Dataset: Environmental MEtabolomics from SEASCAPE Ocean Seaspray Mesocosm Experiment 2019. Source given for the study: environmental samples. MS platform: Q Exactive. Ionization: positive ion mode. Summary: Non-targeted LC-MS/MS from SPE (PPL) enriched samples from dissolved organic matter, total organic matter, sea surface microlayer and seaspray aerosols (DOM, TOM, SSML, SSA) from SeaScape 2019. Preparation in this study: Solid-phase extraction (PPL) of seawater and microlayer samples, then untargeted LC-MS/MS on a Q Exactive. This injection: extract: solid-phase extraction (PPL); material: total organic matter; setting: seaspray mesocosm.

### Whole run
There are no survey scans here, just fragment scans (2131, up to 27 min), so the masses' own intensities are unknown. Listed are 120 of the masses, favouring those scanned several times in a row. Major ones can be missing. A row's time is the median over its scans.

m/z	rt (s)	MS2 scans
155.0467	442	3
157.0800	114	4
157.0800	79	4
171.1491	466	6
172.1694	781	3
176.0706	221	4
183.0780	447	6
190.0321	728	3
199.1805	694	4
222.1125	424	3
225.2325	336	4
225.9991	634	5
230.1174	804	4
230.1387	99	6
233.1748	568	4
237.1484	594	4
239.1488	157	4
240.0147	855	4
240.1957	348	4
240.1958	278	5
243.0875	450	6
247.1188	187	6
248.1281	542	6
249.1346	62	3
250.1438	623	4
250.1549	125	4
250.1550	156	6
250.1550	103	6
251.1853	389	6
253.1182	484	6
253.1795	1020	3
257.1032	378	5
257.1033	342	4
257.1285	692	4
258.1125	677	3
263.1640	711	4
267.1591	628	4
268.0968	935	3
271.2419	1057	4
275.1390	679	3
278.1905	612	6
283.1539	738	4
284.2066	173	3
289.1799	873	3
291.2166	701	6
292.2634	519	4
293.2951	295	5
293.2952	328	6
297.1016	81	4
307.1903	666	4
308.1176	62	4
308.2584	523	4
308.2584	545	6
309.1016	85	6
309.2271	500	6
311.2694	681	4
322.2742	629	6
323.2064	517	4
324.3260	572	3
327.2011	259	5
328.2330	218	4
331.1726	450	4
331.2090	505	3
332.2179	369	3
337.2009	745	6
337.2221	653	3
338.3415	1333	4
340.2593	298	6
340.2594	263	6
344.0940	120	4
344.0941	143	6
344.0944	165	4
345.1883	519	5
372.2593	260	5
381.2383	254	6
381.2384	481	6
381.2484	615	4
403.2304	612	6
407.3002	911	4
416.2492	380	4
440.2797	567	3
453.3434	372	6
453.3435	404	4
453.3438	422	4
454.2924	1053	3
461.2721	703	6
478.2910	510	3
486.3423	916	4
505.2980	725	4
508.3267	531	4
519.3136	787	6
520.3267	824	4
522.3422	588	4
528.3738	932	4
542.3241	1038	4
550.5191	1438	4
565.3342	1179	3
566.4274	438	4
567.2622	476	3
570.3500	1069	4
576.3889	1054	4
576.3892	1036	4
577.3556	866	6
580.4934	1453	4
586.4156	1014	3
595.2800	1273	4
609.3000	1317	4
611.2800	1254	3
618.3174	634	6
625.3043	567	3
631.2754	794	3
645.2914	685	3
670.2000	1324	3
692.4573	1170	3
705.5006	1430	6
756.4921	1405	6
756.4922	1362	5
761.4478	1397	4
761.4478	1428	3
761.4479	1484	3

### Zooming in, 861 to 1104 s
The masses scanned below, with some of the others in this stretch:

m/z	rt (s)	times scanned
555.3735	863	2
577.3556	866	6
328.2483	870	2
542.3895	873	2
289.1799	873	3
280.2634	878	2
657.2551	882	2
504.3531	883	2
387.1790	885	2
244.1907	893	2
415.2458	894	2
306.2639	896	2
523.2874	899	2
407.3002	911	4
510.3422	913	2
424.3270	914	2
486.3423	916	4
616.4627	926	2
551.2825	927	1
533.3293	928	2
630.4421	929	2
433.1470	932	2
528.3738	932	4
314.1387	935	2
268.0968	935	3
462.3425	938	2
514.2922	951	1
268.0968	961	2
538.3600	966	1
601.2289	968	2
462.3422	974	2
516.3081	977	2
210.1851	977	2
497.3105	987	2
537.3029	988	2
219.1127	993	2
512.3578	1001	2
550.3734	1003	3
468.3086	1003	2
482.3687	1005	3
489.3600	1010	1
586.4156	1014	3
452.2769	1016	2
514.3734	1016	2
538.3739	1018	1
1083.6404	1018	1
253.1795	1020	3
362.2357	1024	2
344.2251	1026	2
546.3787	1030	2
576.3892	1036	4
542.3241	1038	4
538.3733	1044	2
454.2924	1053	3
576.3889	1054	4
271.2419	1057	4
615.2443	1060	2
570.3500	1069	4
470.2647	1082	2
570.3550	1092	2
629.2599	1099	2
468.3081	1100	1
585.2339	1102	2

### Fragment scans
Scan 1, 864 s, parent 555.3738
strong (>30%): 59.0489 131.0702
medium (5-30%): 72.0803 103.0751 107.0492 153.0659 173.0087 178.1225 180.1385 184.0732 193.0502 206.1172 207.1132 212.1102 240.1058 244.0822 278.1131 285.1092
Best ion formula, uncertain: C27H55O11+.
Annotated peaks:
- 59.0489 = C3H7O+
- 103.0751 = C5H11O2+
- 107.0492 = C7H7O+
- 131.0702 = C6H11O3+
- 173.0087 = C6H5O6+
- 193.0502 = C10H9O4+

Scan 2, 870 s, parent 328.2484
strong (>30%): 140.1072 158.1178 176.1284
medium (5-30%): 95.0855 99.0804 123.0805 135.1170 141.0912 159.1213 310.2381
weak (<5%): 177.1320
Level 2: C18H33NO4 | [M+H]+ | CC(C)CC1NC(=O)CCCCCCCC(C)OC(=O)CC1O Stereochemistry is not determined.
Annotated peaks:
- 123.0805 = C8H11O+
- 135.1170 = C10H15+ loss of C8H19NO4
- 140.1072 = C8H14NO+ loss of C10H20O3
- 158.1178 = C8H16NO2+ loss of C10H18O2
- 176.1284 = C8H18NO3+ loss of C10H16O
- 310.2381 = C18H32NO3+ loss of H2O

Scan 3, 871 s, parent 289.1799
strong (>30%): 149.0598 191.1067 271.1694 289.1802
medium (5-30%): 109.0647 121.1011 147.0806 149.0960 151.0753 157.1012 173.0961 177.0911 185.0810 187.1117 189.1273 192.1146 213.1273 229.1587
Ion formula C18H25O3+; adduct and structure open.
Annotated peaks:
- 109.0647 = C7H9O+ loss of C11H16O2
- 121.1011 = C9H13+ loss of C9H12O3
- 147.0806 = C10H11O+ loss of C8H14O2
- 149.0598 = C9H9O2+ loss of C9H16O
- 149.0960 = C10H13O+ loss of C8H12O2
- 151.0753 = C9H11O2+ loss of C9H14O
- 157.1012 = C12H13+ loss of C6H12O3
- 173.0961 = C12H13O+ loss of C6H12O2
- 177.0911 = C11H13O2+ loss of C7H12O
- 187.1117 = C13H15O+ loss of C5H10O2
- 189.1273 = C13H17O+ loss of C5H8O2
- 191.1067 = C12H15O2+ loss of C6H10O
- 192.1146 = C12H16O2+•
- 213.1273 = C15H17O+ loss of C3H8O2
- 229.1587 = C16H21O+ loss of C2H4O2
- 271.1694 = C18H23O2+ loss of H2O
- 289.1802 = precursor

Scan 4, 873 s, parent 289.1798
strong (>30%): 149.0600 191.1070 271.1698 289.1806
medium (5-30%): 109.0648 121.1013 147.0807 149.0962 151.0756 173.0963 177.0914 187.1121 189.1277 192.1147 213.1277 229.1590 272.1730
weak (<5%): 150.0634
Ion formula C18H25O3+; adduct and structure open.
Annotated peaks:
- 109.0648 = C7H9O+ loss of C11H16O2
- 121.1013 = C9H13+ loss of C9H12O3
- 147.0807 = C10H11O+ loss of C8H14O2
- 149.0600 = C9H9O2+ loss of C9H16O
- 149.0962 = C10H13O+ loss of C8H12O2
- 151.0756 = C9H11O2+ loss of C9H14O
- 173.0963 = C12H13O+ loss of C6H12O2
- 177.0914 = C11H13O2+ loss of C7H12O
- 187.1121 = C13H15O+ loss of C5H10O2
- 189.1277 = C13H17O+ loss of C5H8O2
- 191.1070 = C12H15O2+ loss of C6H10O
- 192.1147 = C12H16O2+•
- 213.1277 = C15H17O+ loss of C3H8O2
- 229.1590 = C16H21O+ loss of C2H4O2
- 271.1698 = C18H23O2+ loss of H2O
- 289.1806 = precursor

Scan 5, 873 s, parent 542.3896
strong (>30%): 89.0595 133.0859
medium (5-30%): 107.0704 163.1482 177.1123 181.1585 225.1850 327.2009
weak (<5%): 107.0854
Likely formula C26H52O10 ([M+NH4]+, ion C26H56NO10+).
Annotated peaks:
- 89.0595 = C4H9O2+
- 107.0704 = C4H11O3+
- 107.0854 = C8H11+
- 133.0859 = C6H13O3+
- 163.1482 = C12H19+
- 177.1123 = C8H17O4+
- 181.1585 = C12H21O+
- 225.1850 = C14H25O2+
- 327.2009 = C14H31O8+

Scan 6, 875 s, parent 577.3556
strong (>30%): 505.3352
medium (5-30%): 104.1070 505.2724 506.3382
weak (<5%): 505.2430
Likely formula C27H54O11 ([M+Na]+, ion C27H54NaO11+). Another ion of the same compound would help confirm this.

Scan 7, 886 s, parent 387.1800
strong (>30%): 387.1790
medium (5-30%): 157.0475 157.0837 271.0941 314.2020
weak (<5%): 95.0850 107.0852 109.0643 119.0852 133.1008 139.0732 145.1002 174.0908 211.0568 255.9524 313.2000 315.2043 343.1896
Precursor loses CO2 to 343.1896. By mass alone: 133.1008 C10H13+, 119.0852 C9H11+, 109.0643 C7H9O+, 107.0852 C8H11+, 95.0850 C7H11+. No confident formula. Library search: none.

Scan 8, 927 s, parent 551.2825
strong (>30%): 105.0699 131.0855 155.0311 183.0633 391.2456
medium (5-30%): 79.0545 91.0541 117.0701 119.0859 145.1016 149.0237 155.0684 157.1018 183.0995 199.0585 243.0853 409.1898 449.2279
Likely formula C27H44O10 ([M+Na]+, ion C27H44NaO10+). Another ion of the same compound would help confirm this.
Annotated peaks:
- 79.0545 = C6H7+
- 91.0541 = C7H7+
- 105.0699 = C8H9+
- 117.0701 = C9H9+
- 119.0859 = C9H11+
- 131.0855 = C10H11+
- 145.1016 = C11H13+
- 149.0237 = C8H5O3+
- 155.0311 = C5H8NaO4+
- 155.0684 = C6H12NaO3+
- 157.1018 = C12H13+
- 183.0633 = C7H12NaO4+
- 183.0995 = C8H16NaO3+
- 199.0585 = C7H12NaO5+
- 243.0853 = C11H15O6+
- 391.2456 = C21H36NaO5+ loss of C6H8O5

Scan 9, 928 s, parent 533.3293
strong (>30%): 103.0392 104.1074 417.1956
Best ion formula, uncertain: C25H50NaO10+. Another ion of the same compound would help confirm this.

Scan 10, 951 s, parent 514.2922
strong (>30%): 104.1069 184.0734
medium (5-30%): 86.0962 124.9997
Probably LPC 18:5, C26H44NO7P, as [M+H]+.
Annotated peaks:
- 86.0962 = C5H12N+
- 104.1069 = C5H14NO+
- 124.9997 = C2H6O4P+
- 184.0734 = C5H15NO4P+

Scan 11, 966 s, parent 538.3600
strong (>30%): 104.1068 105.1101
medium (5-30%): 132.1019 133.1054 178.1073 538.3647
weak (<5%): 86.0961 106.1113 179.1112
By mass alone: 132.1019 C6H14NO2+, 104.1068 C5H14NO+. No confident formula. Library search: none.

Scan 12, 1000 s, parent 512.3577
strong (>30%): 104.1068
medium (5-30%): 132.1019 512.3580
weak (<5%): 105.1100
Ranked ion formulas (unconfirmed): C28H50NO7+ 0.87. If C28H50NO7+: fragment formulas: 132.1019 C6H14NO2+, 104.1068 C5H14NO+. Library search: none.

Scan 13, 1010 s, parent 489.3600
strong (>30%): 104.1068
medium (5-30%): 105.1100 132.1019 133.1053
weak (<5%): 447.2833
By mass alone: 132.1019 C6H14NO2+, 104.1068 C5H14NO+. No confident formula. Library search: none.

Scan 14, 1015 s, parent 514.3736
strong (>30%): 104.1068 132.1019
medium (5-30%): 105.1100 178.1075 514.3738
[M+H]+ of C28H51NO7; a weak lead is LDGCC 18:2, CCCCCC=CCC=CCCCCCCCC(=O)OCC(O)COC(OCC[N+](C)(C)C)C(=O)[O-] or something close to it. Class: Fatty Acyls.
Annotated peaks:
- 104.1068 = C5H14NO+
- 132.1019 = C6H14NO2+
- 178.1075 = C7H16NO4+
- 514.3738 = precursor

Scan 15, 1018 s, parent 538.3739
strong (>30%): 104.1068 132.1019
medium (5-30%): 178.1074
Ranked ion formulas (unconfirmed): C30H52NO7+ 0.89. Top candidate: [M+H]+ of C30H51NO7. If C30H52NO7+: fragment formulas: 178.1074 C7H16NO4+, 132.1019 C6H14NO2+, 104.1068 C5H14NO+. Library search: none.

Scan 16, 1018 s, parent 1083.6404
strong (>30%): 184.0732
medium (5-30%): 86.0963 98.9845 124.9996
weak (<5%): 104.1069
Probably LPC 20:5, C28H48NO7P, as [2M+H]+. Another ion of the same compound would help confirm this.
Annotated peaks:
- 86.0963 = C5H12N+
- 98.9845 = H4O4P+
- 104.1069 = C5H14NO+
- 124.9996 = C2H6O4P+
- 184.0732 = C5H15NO4P+

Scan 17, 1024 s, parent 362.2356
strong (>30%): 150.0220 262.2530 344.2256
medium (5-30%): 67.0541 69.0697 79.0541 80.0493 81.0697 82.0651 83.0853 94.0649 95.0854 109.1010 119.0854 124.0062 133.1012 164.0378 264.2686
Likely formula C18H35NO4S ([M+H]+, ion C18H36NO4S+).
Annotated peaks:
- 67.0541 = C5H7+
- 69.0697 = C5H9+
- 79.0541 = C6H7+
- 80.0493 = C5H6N+
- 81.0697 = C6H9+
- 82.0651 = C5H8N+
- 83.0853 = C6H11+
- 94.0649 = C6H8N+
- 95.0854 = C7H11+
- 109.1010 = C8H13+
- 119.0854 = C9H11+
- 124.0062 = C2H6NO3S+
- 133.1012 = C10H13+
- 150.0220 = C4H8NO3S+
- 164.0378 = C5H10NO3S+ loss of C13H26O
- 262.2530 = C18H32N+
- 264.2686 = C18H34N+ loss of H2O4S
- 344.2256 = C18H34NO3S+ loss of H2O

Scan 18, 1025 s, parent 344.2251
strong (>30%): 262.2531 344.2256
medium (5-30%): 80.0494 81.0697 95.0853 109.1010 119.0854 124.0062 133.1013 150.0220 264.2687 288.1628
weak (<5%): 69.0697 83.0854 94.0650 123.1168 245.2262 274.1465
Elutes with scan 17, and the two masses fit one molecule, C18H35NO4S, as [M+H]+ there and [M+H-H2O]+ here. So this ion is probably C18H34NO3S+.
Annotated peaks:
- 69.0697 = C5H9+
- 80.0494 = C5H6N+
- 81.0697 = C6H9+
- 83.0854 = C6H11+
- 94.0650 = C6H8N+
- 95.0853 = C7H11+
- 109.1010 = C8H13+
- 119.0854 = C9H11+
- 123.1168 = C9H15+
- 124.0062 = C2H6NO3S+
- 133.1013 = C10H13+
- 150.0220 = C4H8NO3S+ loss of C14H26
- 245.2262 = C18H29+
- 262.2531 = C18H32N+ loss of H2O3S
- 264.2687 = C18H34N+ loss of SO3
- 274.1465 = C13H24NO3S+ loss of C5H10
- 288.1628 = C14H26NO3S+ loss of C4H8
- 344.2256 = precursor

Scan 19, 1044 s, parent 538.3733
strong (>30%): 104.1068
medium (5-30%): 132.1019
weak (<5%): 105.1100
Ranked ion formulas (unconfirmed): C30H52NO7+ 0.88. Top candidate: [M+H]+ of C30H51NO7. If C30H52NO7+: assigned ions: 132.1019 C6H14NO2+, 104.1068 C5H14NO+. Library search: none.

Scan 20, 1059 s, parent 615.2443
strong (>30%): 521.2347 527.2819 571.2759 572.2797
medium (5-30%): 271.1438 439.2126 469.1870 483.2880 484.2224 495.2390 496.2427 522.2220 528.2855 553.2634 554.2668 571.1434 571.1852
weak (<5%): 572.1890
Ion formula C33H35N4O8+; adduct and structure open. This scan alone may not settle the call. Some main peaks are unassigned, so the spectrum may be mixed.

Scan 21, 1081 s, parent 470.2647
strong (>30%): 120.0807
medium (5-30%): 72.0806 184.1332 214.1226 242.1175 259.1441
Best ion formula, uncertain: C26H36N3O5+.
Annotated peaks:
- 72.0806 = C4H10N+
- 120.0807 = C8H10N+
- 184.1332 = C10H18NO2+
- 214.1226 = C14H16NO+
- 242.1175 = C15H16NO2+
- 259.1441 = C15H19N2O2+

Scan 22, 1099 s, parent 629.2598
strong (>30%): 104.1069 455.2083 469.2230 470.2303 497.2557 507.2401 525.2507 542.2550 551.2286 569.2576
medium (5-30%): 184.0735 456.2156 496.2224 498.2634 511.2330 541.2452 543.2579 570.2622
By mass alone: 104.1069 C5H14NO+. No confident formula. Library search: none.

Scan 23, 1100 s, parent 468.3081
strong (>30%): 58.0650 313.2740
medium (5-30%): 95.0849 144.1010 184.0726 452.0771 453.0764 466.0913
Best ion formula, uncertain: C22H47NO7P+.
Annotated peaks:
- 58.0650 = C3H8N+
- 95.0849 = C7H11+
- 144.1010 = C7H14NO2+
- 184.0726 = C5H15NO4P+
- 313.2740 = C19H37O3+ loss of C3H10NO4P

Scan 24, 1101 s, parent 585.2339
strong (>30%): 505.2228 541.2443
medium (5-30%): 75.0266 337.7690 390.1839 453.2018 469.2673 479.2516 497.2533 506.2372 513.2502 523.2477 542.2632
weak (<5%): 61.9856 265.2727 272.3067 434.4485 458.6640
Likely formula C32H32N4O7 ([M+H]+, ion C32H33N4O7+). This scan alone may not settle the call.
Annotated peaks:
- 453.2018 = C25H29N2O6+ loss of C7H4N2O
- 497.2533 = C30H33N4O3+ loss of C2O4
- 513.2502 = C30H33N4O4+ loss of C2O3
- 541.2443 = C31H33N4O5+ loss of CO2

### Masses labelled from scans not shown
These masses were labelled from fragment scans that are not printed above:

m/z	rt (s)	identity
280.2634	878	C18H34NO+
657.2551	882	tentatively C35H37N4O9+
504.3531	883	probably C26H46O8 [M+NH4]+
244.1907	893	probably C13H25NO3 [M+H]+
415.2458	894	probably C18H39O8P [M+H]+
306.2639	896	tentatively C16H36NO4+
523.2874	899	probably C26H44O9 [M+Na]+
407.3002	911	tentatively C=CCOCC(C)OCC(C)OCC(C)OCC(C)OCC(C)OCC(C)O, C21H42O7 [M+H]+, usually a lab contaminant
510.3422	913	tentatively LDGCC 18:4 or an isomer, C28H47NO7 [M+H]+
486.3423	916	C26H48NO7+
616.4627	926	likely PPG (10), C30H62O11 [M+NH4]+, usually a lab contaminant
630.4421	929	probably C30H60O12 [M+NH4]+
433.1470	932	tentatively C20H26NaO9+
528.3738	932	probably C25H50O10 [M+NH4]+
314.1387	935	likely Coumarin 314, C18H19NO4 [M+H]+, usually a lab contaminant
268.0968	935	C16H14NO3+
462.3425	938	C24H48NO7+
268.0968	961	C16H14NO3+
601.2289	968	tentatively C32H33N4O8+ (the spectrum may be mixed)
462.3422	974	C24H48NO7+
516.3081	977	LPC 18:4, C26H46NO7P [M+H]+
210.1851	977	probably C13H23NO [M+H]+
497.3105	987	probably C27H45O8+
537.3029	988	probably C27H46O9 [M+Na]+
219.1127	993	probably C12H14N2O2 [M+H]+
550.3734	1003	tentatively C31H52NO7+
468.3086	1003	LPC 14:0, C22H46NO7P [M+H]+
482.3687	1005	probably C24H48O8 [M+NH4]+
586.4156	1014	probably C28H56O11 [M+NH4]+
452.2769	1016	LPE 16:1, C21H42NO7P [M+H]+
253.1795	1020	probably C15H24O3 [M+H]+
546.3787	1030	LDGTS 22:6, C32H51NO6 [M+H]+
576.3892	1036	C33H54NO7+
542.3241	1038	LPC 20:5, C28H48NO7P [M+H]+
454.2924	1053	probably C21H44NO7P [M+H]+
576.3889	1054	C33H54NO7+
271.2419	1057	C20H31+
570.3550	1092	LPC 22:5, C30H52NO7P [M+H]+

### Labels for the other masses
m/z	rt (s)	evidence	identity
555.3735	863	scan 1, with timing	probably [M+H]+ of the molecule that gives 577.3556 (C27H54O11)
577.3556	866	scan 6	probably C27H54O11 [M+Na]+
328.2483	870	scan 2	putatively CC(C)CC1NC(=O)CCCCCCCC(C)OC(=O)CC1O, C18H33NO4 [M+H]+
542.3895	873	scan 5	probably C26H52O10 [M+NH4]+
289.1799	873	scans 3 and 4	C18H25O3+
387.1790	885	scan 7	unassigned
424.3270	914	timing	probably [M+NH4]+ of the molecule that gives 407.3002 (tentatively C=CCOCC(C)OCC(C)OCC(C)OCC(C)OCC(C)OCC(C)O), usually a lab contaminant
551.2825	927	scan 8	probably C27H44O10 [M+Na]+
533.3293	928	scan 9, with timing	probably [M+Na]+ of the molecule that gives 528.3738 (C25H50O10)
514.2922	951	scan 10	likely LPC 18:5, C26H44NO7P [M+H]+
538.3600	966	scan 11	unassigned
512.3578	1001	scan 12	unassigned
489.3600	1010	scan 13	unassigned
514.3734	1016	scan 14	tentatively LDGCC 18:2 or an isomer, C28H51NO7 [M+H]+
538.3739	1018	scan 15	unassigned
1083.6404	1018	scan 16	likely LPC 20:5, C28H48NO7P [2M+H]+
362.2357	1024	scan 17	probably C18H35NO4S [M+H]+
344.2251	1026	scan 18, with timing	probably [M+H-H2O]+ of the molecule that gives 362.2357 (C18H35NO4S)
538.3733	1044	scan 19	unassigned
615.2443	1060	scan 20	probably C33H35N4O8+ (the spectrum may be mixed)
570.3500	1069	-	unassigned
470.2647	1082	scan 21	tentatively C26H36N3O5+
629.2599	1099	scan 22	unassigned
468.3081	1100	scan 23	tentatively C22H47NO7P+
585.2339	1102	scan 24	probably C32H32N4O7 [M+H]+

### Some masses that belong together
- At 866 s, 2 masses probably come from one molecule, C27H54O11: 577.3556 [M+Na]+ and 555.3735 [M+H]+.
- At 911 s, 2 masses probably come from one molecule, tentatively C=CCOCC(C)OCC(C)OCC(C)OCC(C)OCC(C)OCC(C)O (C21H42O7), usually a lab contaminant: 407.3002 [M+H]+ and 424.3270 [M+NH4]+.
- At 932 s, 2 masses probably come from one molecule, C25H50O10: 528.3738 [M+NH4]+ and 533.3293 [M+Na]+.
- At 1024 s, 2 masses probably come from one molecule, C18H35NO4S: 362.2357 [M+H]+ and 344.2251 [M+H-H2O]+.